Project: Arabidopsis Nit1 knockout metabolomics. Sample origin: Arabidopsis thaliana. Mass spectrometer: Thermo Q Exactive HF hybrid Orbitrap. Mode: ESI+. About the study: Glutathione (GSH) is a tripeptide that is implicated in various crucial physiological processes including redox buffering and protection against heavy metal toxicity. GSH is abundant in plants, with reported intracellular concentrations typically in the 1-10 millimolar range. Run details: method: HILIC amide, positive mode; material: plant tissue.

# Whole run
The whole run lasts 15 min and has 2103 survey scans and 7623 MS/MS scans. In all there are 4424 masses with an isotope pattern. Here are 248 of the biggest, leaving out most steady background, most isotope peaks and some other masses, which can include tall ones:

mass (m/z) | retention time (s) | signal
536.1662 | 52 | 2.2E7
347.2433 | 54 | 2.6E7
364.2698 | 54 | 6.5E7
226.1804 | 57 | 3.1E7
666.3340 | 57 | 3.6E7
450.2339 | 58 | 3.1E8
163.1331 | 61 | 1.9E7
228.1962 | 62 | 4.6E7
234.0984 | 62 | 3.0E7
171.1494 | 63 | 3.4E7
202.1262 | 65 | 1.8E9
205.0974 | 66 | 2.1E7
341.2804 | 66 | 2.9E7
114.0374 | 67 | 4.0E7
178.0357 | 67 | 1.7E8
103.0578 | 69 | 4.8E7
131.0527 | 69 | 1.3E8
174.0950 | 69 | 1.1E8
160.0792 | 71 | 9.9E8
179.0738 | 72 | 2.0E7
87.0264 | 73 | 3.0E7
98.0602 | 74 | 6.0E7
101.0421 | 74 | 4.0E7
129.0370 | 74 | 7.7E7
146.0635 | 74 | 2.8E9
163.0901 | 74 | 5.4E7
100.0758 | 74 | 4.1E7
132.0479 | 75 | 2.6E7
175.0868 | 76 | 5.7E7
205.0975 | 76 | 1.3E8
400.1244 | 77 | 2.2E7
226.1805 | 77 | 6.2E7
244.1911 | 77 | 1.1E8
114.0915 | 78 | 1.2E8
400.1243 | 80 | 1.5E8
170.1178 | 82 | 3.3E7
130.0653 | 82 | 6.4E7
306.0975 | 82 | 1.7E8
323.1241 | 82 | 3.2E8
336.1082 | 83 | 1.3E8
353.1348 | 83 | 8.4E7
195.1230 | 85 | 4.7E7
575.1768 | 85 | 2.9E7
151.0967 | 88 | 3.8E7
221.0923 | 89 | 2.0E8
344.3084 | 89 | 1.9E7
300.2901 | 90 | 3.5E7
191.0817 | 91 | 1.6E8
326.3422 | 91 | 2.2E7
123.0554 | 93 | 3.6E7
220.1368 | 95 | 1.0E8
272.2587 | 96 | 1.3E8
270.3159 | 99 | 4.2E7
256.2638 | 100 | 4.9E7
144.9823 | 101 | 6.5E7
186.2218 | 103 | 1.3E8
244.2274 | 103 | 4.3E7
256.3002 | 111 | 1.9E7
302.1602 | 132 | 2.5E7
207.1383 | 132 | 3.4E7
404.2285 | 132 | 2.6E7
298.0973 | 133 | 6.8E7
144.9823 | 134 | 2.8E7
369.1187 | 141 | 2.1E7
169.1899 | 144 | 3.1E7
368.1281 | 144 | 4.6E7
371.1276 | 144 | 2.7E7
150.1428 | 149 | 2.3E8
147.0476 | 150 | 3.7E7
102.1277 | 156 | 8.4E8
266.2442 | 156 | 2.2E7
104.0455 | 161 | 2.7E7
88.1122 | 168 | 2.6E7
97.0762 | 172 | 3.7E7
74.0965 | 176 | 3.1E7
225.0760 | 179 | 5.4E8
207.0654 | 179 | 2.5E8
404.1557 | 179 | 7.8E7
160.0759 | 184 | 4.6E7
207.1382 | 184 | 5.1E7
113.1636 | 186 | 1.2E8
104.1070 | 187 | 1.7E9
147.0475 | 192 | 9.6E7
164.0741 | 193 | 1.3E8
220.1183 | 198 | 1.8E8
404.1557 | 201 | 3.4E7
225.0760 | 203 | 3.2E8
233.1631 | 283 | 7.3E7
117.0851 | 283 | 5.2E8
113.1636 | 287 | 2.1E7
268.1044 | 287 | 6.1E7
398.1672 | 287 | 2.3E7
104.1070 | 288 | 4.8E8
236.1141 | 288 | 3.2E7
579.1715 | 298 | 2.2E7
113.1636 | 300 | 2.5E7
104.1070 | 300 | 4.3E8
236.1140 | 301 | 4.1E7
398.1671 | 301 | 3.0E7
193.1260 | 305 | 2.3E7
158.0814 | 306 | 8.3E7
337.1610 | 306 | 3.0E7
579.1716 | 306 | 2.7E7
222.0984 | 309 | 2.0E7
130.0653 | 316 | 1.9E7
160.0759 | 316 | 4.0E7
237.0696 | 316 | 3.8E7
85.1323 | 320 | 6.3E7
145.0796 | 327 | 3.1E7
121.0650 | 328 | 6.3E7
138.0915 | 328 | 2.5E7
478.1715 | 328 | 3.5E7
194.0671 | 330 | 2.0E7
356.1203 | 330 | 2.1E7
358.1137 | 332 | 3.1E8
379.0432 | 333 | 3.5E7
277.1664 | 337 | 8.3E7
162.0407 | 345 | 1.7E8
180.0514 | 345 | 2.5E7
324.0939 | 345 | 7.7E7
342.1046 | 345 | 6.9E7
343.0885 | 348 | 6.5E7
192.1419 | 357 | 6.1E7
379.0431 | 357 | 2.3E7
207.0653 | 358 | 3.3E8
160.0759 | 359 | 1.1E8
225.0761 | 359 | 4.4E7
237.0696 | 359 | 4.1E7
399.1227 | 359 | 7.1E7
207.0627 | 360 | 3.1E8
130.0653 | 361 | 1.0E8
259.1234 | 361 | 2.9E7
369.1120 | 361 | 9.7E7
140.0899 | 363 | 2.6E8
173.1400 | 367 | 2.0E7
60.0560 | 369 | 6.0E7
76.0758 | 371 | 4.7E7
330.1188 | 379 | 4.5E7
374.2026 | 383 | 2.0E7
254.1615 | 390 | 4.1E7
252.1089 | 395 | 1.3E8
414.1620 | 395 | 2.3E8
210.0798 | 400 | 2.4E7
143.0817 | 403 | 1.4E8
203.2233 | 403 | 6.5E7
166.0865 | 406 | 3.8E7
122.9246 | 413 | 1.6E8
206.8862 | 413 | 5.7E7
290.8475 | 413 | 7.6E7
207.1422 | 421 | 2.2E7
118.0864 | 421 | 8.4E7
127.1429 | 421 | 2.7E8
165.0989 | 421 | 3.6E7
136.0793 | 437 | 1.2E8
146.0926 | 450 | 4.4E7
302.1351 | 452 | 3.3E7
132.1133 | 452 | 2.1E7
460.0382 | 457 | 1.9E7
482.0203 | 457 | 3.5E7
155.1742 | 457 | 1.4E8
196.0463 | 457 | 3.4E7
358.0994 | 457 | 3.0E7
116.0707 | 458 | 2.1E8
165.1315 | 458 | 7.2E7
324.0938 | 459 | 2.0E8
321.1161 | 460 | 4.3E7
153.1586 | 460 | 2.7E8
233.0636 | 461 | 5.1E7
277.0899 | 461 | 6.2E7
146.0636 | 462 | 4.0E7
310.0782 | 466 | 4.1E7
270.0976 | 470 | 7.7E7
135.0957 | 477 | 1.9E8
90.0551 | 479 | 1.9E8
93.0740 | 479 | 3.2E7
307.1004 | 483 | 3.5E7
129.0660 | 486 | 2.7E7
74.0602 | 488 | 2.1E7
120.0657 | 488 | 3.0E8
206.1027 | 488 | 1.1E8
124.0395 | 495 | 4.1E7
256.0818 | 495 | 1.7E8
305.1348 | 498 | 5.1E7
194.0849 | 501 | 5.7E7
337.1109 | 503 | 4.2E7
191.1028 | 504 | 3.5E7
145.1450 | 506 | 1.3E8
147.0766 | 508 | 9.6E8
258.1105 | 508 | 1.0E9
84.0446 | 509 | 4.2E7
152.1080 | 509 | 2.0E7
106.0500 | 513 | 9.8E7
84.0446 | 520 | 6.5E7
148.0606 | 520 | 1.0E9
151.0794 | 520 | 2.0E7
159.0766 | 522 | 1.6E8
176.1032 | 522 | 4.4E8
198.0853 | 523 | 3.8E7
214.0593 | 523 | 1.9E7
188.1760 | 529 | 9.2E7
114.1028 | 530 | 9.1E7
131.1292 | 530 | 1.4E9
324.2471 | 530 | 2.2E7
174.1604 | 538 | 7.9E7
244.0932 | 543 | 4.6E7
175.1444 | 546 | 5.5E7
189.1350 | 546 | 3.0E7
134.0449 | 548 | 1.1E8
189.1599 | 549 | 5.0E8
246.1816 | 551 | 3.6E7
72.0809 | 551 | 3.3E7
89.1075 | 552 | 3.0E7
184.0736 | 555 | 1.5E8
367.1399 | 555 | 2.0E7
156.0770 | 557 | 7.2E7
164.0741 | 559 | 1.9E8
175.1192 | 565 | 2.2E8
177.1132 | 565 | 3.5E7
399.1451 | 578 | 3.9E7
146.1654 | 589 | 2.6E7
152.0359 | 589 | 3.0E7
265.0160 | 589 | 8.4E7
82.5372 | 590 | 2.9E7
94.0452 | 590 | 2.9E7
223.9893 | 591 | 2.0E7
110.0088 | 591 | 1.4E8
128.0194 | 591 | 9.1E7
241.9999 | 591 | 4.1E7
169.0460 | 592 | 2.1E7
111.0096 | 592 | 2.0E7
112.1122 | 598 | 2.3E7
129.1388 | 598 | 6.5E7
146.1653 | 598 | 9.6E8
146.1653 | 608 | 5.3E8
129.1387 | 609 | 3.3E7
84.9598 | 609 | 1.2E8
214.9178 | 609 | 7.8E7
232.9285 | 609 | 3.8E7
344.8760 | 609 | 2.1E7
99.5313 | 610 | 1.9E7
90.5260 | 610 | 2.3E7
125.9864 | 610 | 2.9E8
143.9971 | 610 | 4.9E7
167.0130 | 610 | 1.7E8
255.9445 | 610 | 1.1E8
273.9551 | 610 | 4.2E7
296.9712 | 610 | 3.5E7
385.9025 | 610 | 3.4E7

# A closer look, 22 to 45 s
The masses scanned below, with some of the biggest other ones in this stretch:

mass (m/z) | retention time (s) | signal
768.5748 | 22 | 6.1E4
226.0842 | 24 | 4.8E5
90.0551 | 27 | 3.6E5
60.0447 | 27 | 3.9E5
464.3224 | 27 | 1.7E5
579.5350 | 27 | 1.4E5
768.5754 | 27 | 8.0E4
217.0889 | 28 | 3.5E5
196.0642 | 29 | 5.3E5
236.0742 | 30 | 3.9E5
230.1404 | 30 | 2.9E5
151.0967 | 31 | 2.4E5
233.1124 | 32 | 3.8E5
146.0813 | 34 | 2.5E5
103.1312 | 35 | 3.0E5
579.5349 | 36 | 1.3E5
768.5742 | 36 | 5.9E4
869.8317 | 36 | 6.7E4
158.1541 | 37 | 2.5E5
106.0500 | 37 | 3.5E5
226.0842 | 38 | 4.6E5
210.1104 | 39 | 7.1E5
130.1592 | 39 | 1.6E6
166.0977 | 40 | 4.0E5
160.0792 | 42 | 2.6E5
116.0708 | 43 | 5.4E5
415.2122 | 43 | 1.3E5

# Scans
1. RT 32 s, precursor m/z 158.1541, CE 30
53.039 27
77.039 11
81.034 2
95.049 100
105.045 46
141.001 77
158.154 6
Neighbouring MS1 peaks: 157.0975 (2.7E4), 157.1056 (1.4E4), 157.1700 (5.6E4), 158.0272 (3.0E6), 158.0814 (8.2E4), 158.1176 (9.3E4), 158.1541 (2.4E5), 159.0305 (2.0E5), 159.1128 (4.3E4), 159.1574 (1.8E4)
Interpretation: Best ion formula, uncertain: C9H20NO+. This spectrum alone may not be enough to confirm it. Some main peaks are unassigned, so the spectrum may be mixed. The spectrum may be mixed.

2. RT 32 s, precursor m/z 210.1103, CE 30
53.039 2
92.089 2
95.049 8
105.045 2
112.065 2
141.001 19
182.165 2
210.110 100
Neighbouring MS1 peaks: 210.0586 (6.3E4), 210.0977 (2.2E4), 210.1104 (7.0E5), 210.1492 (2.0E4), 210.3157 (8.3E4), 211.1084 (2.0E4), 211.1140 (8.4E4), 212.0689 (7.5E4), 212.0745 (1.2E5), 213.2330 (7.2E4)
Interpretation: The ion is C9H17NNaO3+. Another ion of the same compound would help confirm this.

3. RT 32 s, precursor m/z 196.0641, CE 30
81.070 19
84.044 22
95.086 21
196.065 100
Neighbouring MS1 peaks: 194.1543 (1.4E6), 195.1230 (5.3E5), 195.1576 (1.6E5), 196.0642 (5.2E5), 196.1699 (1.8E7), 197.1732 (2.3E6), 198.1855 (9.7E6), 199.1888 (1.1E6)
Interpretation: Likely MES, O=S(=O)(O)CCN1CCOCC1 (C6H13NO4S, [M+H]+). This scan alone may not settle the call. Confidence 0.88. The spectrum may be mixed.
Peaks: m/z 81.070 C6H9+ | m/z 84.044 C4H6NO+ | m/z 196.065 C6H14NO4S+ precursor
Candidates for C6H13NO4S [M+H]+, with the chance of each: MES, O=S(=O)(O)CCN1CCOCC1 0.88 | none of these 0.12

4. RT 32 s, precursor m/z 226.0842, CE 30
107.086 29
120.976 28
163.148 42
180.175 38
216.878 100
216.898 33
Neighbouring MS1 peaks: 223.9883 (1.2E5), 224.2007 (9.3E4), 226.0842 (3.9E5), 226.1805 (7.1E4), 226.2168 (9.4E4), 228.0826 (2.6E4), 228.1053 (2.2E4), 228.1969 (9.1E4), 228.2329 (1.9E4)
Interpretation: The ion is C9H17KNO3+. Another ion of the same compound would help confirm this.

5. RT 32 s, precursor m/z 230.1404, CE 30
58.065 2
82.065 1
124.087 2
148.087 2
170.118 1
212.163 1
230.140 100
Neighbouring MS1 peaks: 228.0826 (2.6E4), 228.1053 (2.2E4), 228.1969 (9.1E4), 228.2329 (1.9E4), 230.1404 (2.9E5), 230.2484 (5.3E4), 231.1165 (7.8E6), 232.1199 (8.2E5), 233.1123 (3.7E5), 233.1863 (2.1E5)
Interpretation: Best ion formula, uncertain: C12H16N5+. This scan alone may not settle the call. Confidence 0.81.
Peaks: m/z 58.065 C3H8N+ | m/z 82.065 C5H8N+ | m/z 124.087 C6H10N3+ | m/z 148.087 C8H10N3+ loss of C4H6N2 | m/z 230.140 C12H16N5+ precursor

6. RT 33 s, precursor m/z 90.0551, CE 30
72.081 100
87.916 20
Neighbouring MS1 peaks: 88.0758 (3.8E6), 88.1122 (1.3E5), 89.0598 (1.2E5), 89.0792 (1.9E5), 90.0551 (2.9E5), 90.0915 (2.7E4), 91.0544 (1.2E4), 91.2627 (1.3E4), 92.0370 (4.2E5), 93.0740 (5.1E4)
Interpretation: Best ion formula, uncertain: C3H8NO2+. This scan alone may not settle the call. Some main peaks are unassigned, so the spectrum may be mixed.

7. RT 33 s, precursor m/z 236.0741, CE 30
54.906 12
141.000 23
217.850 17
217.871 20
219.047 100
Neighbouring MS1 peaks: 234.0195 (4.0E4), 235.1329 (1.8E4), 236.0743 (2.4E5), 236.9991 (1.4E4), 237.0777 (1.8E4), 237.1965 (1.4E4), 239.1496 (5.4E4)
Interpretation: Best ion formula, uncertain: C12H14NO2S+. Confidence 0.54.
Peaks: m/z 141.000 C6H5O2S+ loss of C6H9N | m/z 219.047 C12H11O2S+ loss of NH3

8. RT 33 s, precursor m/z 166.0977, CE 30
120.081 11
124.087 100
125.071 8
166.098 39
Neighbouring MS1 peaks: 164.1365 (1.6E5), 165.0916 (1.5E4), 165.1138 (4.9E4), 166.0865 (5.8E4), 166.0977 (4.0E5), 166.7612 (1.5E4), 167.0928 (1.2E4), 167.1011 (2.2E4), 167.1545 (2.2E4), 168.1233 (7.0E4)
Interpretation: Ion C8H12N3O+, likely [M+H]+ of C8H11N3O; structure open. Confidence 0.86.
Peaks: m/z 124.087 C6H10N3+ loss of C2H2O | m/z 125.071 C6H9N2O+ loss of C2H3N | m/z 166.098 C8H12N3O+ precursor

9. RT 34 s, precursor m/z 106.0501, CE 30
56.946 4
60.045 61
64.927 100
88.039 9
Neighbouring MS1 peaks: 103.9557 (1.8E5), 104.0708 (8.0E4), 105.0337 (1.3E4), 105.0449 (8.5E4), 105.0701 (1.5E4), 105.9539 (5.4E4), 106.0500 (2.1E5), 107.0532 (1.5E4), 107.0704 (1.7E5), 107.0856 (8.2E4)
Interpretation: The ion is C3H8NO3+. This scan alone may not settle the call. Some main peaks are unassigned, so the spectrum may be mixed.

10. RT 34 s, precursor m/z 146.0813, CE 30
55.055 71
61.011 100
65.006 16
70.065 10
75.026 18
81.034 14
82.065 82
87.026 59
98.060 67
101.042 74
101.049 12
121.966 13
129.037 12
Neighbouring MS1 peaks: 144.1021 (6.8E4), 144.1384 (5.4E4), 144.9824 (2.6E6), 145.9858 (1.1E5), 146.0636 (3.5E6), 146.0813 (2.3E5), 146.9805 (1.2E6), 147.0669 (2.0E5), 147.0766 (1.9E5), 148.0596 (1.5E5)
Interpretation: The ion is C6H12NO3+. The spectrum may be mixed.

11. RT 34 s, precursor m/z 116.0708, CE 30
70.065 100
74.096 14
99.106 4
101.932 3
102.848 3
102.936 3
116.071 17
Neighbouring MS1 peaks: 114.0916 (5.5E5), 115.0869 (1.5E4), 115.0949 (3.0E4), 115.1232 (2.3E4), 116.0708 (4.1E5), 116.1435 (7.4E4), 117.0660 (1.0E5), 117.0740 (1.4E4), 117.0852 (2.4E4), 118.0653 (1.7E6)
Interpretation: Tentatively Proline, O=C(O)C1CCCN1 (C5H9NO2, [M+H]+). Confidence 0.52. Class: Carboxylic acids and derivatives.
Peaks: m/z 70.065 C4H8N+ loss of CH2O2 | m/z 116.071 C5H10NO2+ precursor
Candidates for C5H9NO2 [M+H]+, with the chance of each: Proline, O=C(O)C1CCCN1 0.52 | none of these 0.48

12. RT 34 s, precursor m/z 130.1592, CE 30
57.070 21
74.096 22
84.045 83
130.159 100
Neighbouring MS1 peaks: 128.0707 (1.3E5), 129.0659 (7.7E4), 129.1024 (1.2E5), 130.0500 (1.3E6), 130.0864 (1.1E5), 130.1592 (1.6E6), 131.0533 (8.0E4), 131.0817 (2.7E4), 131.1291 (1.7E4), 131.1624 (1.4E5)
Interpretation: The ion is C8H20N+.

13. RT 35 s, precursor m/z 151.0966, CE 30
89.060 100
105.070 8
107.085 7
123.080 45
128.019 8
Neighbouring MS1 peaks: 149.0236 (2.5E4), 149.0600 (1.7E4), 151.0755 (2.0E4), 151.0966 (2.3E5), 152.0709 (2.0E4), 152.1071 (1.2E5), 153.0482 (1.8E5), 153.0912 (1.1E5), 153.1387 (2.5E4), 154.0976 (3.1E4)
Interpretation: Tentatively Triethylene glycol, OCCOCCOCCO (C6H14O4, [M+H]+). Confidence 0.67. Class: Organooxygen compounds.
Peaks: m/z 89.060 C4H9O2+ loss of C2H6O2
Candidates for C6H14O4 [M+H]+, with the chance of each: Triethylene glycol, OCCOCCOCCO 0.67 | none of these 0.33

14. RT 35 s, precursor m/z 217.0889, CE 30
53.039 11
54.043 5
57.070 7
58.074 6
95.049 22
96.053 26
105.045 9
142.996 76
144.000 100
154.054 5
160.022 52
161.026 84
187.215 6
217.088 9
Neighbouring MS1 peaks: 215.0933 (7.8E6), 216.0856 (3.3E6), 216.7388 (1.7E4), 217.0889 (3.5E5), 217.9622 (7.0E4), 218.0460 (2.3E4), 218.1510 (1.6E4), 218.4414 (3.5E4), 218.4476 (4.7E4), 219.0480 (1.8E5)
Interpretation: Probably not a sample metabolite as such: magnesium adduct ion, MgC4H16N3O4Na+. Confidence 0.55.

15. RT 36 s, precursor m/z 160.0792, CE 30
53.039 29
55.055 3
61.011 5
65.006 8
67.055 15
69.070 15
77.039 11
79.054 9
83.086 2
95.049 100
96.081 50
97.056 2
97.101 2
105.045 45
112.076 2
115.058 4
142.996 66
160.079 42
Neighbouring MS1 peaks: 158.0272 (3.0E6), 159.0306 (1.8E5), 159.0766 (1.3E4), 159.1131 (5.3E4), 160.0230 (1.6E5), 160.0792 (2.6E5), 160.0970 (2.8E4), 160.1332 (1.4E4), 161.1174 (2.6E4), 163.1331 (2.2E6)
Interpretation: [M+H]+ of C7H13NOS; a weak lead is 6-methylsulfinylhexanenitrile, C[S+]([O-])CCCCCC#N or something close to it. Confidence 0.51.
Peaks: m/z 53.039 C4H5+ | m/z 61.011 C2H5S+ loss of C5H9NO | m/z 65.006 CH5OS+ loss of C6H9N | m/z 67.055 C5H7+ loss of C2H7NOS | m/z 69.070 C5H9+ loss of C2H5NOS | m/z 77.039 C6H5+ | m/z 79.054 C6H7+ | m/z 95.049 C6H7O+ | m/z 96.081 C6H10N+ loss of CH4OS | m/z 115.058 C6H11S+ loss of CH3NO | m/z 160.079 C7H14NOS+ precursor
Candidates for C7H13NOS [M+H]+, with the chance of each: 6-methylsulfinylhexanenitrile, C[S+]([O-])CCCCCC#N 0.37 | 6-(methylthio)hexanenitrile oxide, CSCCCCCC#[N+][O-] 0.07 | none of these 0.56

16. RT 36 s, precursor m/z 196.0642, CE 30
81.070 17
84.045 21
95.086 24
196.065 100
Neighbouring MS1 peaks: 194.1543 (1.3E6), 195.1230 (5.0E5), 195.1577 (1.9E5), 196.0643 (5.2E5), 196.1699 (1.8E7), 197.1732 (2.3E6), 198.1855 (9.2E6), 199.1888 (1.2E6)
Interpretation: Best ion formula, uncertain: C6H14NO4S+. This scan alone may not settle the call. Confidence 0.87. The spectrum may be mixed.
Peaks: m/z 81.070 C6H9+ | m/z 84.045 C4H6NO+ | m/z 196.065 C6H14NO4S+ precursor

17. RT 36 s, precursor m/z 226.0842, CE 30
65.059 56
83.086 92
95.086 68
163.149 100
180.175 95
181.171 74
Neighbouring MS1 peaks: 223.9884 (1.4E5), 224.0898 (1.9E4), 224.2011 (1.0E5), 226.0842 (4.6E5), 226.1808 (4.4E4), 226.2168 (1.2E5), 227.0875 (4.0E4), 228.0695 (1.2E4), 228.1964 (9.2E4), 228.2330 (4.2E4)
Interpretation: The ion is C9H17KNO3+. Another ion of the same compound would help confirm this.

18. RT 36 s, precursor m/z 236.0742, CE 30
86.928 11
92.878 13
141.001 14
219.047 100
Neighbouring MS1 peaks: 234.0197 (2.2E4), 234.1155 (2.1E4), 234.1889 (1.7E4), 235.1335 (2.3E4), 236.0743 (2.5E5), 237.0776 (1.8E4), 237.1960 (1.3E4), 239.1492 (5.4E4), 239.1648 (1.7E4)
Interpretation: Likely Diphenylsulfone, O=S(=O)(c1ccccc1)c1ccccc1 (C12H10O2S, [M+NH4]+). This scan alone may not settle the call. Confidence 0.81.
Peaks: m/z 141.001 C6H5O2S+ from *S(=O)(=O)c1ccccc1 | m/z 219.047 C12H11O2S+ loss of NH3
Candidates for C12H10O2S [M+NH4]+, with the chance of each: Diphenylsulfone, O=S(=O)(c1ccccc1)c1ccccc1 0.81 | none of these 0.19

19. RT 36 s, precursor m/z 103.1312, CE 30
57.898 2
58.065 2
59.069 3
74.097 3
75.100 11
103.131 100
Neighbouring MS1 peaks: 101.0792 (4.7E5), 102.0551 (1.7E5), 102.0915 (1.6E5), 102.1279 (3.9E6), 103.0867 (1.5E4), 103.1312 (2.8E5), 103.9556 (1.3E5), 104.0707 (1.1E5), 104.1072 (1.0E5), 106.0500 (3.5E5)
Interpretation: The ion is C6H16N+. The selected precursor is its M+1 isotope peak.

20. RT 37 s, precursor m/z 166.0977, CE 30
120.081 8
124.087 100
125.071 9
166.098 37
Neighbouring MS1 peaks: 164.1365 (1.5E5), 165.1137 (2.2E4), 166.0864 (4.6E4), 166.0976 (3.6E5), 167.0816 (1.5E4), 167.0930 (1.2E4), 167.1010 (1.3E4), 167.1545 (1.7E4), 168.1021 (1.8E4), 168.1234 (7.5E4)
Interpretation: Ion C8H12N3O+, likely [M+H]+ of C8H11N3O; structure open. Confidence 0.86.
Peaks: m/z 124.087 C6H10N3+ loss of C2H2O | m/z 125.071 C6H9N2O+ loss of C2H3N | m/z 166.098 C8H12N3O+ precursor

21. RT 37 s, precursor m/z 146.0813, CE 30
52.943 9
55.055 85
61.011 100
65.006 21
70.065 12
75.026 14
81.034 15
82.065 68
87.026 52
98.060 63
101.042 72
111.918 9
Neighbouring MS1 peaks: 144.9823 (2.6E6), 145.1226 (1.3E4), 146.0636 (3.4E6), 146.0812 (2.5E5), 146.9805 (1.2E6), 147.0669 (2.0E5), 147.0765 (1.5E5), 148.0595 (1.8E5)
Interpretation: The ion is C6H12NO3+. The spectrum may be mixed.

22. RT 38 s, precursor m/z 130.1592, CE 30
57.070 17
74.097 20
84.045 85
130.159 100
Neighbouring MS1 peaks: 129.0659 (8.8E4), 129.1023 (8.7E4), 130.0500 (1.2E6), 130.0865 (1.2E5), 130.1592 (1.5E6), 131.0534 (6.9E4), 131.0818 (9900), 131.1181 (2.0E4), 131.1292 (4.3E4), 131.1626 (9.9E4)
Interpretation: The ion is C8H20N+.

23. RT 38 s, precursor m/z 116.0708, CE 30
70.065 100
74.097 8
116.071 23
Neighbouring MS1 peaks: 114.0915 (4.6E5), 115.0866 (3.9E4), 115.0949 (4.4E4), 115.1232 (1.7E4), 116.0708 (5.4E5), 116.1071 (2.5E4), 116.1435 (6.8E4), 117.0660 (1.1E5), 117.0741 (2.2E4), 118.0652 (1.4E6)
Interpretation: [M+H]+ of C5H9NO2; probably Proline, O=C(O)C1CCCN1 or a near isomer. Confidence 0.79. Class: Carboxylic acids and derivatives.
Peaks: m/z 70.065 C4H8N+ loss of CH2O2 | m/z 116.071 C5H10NO2+ precursor
Candidates for C5H9NO2 [M+H]+, with the chance of each: Proline, O=C(O)C1CCCN1 0.43 | 2-(prop-1-enylamino)acetic acid, CC=CNCC(=O)O 0.03 | none of these 0.54

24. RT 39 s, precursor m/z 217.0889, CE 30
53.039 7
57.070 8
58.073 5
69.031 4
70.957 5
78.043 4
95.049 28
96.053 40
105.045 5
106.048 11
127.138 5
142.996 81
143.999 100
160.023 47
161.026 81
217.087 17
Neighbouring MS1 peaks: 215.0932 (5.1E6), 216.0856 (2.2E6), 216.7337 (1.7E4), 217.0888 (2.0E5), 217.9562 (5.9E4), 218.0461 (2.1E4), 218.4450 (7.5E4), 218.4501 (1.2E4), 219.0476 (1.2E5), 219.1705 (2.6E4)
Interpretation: Probably not a sample metabolite as such: magnesium adduct ion, MgC4H16N3O4Na+. Confidence 0.55.

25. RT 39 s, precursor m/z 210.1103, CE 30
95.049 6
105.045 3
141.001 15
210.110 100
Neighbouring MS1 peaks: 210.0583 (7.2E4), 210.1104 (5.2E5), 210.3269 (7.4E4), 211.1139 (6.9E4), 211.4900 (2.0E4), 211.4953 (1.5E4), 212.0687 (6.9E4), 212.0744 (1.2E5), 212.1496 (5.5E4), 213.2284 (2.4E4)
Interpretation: The ion is C9H17NNaO3+. Another ion of the same compound would help confirm this.

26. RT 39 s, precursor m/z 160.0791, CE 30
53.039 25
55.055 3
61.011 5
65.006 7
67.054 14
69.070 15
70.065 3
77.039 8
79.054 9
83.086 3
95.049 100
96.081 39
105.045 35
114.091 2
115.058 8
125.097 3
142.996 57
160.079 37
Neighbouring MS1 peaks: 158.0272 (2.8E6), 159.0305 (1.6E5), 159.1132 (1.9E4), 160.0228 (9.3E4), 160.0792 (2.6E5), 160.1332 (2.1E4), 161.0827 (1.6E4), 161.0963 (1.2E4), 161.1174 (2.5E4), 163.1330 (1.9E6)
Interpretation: [M+H]+ of C7H13NOS; a weak lead is 6-methylsulfinylhexanenitrile, C[S+]([O-])CCCCCC#N or something close to it. Confidence 0.51.
Peaks: m/z 53.039 C4H5+ | m/z 61.011 C2H5S+ loss of C5H9NO | m/z 65.006 CH5OS+ loss of C6H9N | m/z 67.054 C5H7+ loss of C2H7NOS | m/z 69.070 C5H9+ loss of C2H5NOS | m/z 77.039 C6H5+ | m/z 79.054 C6H7+ | m/z 95.049 C6H7O+ | m/z 96.081 C6H10N+ loss of CH4OS | m/z 115.058 C6H11S+ loss of CH3NO | m/z 160.079 C7H14NOS+ precursor
Candidates for C7H13NOS [M+H]+, with the chance of each: 6-methylsulfinylhexanenitrile, C[S+]([O-])CCCCCC#N 0.37 | 6-(methylthio)hexanenitrile oxide, CSCCCCCC#[N+][O-] 0.07 | none of these 0.56

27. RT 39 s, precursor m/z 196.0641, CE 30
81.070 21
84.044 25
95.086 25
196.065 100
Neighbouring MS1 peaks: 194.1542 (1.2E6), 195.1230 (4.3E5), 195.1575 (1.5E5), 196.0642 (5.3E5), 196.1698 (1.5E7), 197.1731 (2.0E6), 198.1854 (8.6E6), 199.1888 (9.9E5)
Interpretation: Best ion formula, uncertain: C6H14NO4S+. This scan alone may not settle the call. Confidence 0.87. The spectrum may be mixed.
Peaks: m/z 81.070 C6H9+ | m/z 84.044 C4H6NO+ | m/z 196.065 C6H14NO4S+ precursor

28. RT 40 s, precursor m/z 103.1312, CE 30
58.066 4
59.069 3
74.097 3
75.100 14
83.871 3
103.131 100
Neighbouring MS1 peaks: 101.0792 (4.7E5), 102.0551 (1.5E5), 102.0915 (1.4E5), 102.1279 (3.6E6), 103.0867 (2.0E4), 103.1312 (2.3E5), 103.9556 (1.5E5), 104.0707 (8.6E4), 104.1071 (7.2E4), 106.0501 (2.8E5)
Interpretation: The ion is C6H16N+. The selected precursor is its M+1 isotope peak.

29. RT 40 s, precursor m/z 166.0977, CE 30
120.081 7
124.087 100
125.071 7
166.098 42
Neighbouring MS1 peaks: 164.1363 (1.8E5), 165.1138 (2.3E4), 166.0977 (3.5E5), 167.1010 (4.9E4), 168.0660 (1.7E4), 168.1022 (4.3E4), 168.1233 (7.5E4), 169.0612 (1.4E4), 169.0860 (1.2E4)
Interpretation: Ion C8H12N3O+, likely [M+H]+ of C8H11N3O; structure open. Confidence 0.86.
Peaks: m/z 124.087 C6H10N3+ loss of C2H2O | m/z 125.071 C6H9N2O+ loss of C2H3N | m/z 166.098 C8H12N3O+ precursor

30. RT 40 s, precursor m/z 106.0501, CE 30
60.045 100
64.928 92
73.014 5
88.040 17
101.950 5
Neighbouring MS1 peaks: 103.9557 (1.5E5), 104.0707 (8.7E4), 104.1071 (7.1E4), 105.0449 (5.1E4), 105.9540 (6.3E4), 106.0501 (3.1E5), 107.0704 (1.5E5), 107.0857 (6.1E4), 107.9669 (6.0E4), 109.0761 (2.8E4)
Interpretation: Ion C3H8NO3+, likely [M+H]+ of C3H7NO3; structure open. Confidence 0.90. Class: Carboxylic acids and derivatives. This scan alone may not settle the call.
Peaks: m/z 60.045 C2H6NO+ loss of CH2O2 | m/z 88.040 C3H6NO2+ loss of H2O
Candidates for C3H7NO3 [M+H]+, with the chance of each: SERINE, NC(CO)C(=O)O 0.32 | [(1S)-1-carboxyethyl]-oxidoazanium, CC([NH2+][O-])C(=O)O 0.05 | Isoserine, NCC(O)C(=O)O 0.05 | none of these 0.58

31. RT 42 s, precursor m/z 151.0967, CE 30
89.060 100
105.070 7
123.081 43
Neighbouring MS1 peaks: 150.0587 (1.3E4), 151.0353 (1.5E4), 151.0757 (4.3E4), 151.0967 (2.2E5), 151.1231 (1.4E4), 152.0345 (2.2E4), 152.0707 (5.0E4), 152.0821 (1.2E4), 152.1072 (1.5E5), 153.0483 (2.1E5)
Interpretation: Tentatively Triethylene glycol, OCCOCCOCCO (C6H14O4, [M+H]+). Confidence 0.67. Class: Organooxygen compounds.
Peaks: m/z 89.060 C4H9O2+ loss of C2H6O2
Candidates for C6H14O4 [M+H]+, with the chance of each: Triethylene glycol, OCCOCCOCCO 0.67 | none of these 0.33

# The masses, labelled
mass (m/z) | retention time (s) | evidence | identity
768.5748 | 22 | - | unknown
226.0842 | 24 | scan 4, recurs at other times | probably C9H17KNO3+ (perhaps background, or a peak's tail)
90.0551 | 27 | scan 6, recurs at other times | tentatively C3H8NO2+ (the spectrum may be mixed) (perhaps background, or a peak's tail)
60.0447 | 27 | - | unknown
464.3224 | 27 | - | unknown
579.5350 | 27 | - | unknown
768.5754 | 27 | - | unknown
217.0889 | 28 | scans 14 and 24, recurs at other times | probably a magnesium adduct ion (perhaps background, or a peak's tail)
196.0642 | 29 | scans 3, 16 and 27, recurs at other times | likely MES, C6H13NO4S [M+H]+ (the spectrum may be mixed), usually a lab contaminant (perhaps background, or a peak's tail)
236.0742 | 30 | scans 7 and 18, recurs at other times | likely Diphenylsulfone, C12H10O2S [M+NH4]+, usually a lab contaminant (perhaps background, or a peak's tail)
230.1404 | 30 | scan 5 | tentatively C12H16N5+
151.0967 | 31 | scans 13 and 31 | tentatively Triethylene glycol, C6H14O4 [M+H]+, usually a lab contaminant
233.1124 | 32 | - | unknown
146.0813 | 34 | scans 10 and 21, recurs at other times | probably C6H12NO3+ (the spectrum may be mixed) (perhaps background, or a peak's tail)
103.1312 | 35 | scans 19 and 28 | perhaps an isotope peak of C6H16N+
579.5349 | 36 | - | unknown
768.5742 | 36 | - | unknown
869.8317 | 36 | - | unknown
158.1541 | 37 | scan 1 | tentatively C9H20NO+ (the spectrum may be mixed)
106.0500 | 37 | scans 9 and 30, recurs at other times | probably C3H7NO3 [M+H]+ (perhaps background, or a peak's tail)
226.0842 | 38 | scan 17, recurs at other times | probably C9H17KNO3+ (perhaps background, or a peak's tail)
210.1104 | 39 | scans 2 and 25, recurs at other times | probably C9H17NNaO3+ (perhaps background, or a peak's tail)
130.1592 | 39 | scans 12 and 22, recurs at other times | probably C8H20N+ (perhaps background, or a peak's tail)
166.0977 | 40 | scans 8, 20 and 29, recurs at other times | probably C8H11N3O [M+H]+ (perhaps background, or a peak's tail)
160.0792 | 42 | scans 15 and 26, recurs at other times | tentatively 6-methylsulfinylhexanenitrile or an isomer, C7H13NOS [M+H]+ (perhaps background, or a peak's tail)
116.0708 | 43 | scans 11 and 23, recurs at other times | likely Proline or an isomer, C5H9NO2 [M+H]+ (perhaps background, or a peak's tail)
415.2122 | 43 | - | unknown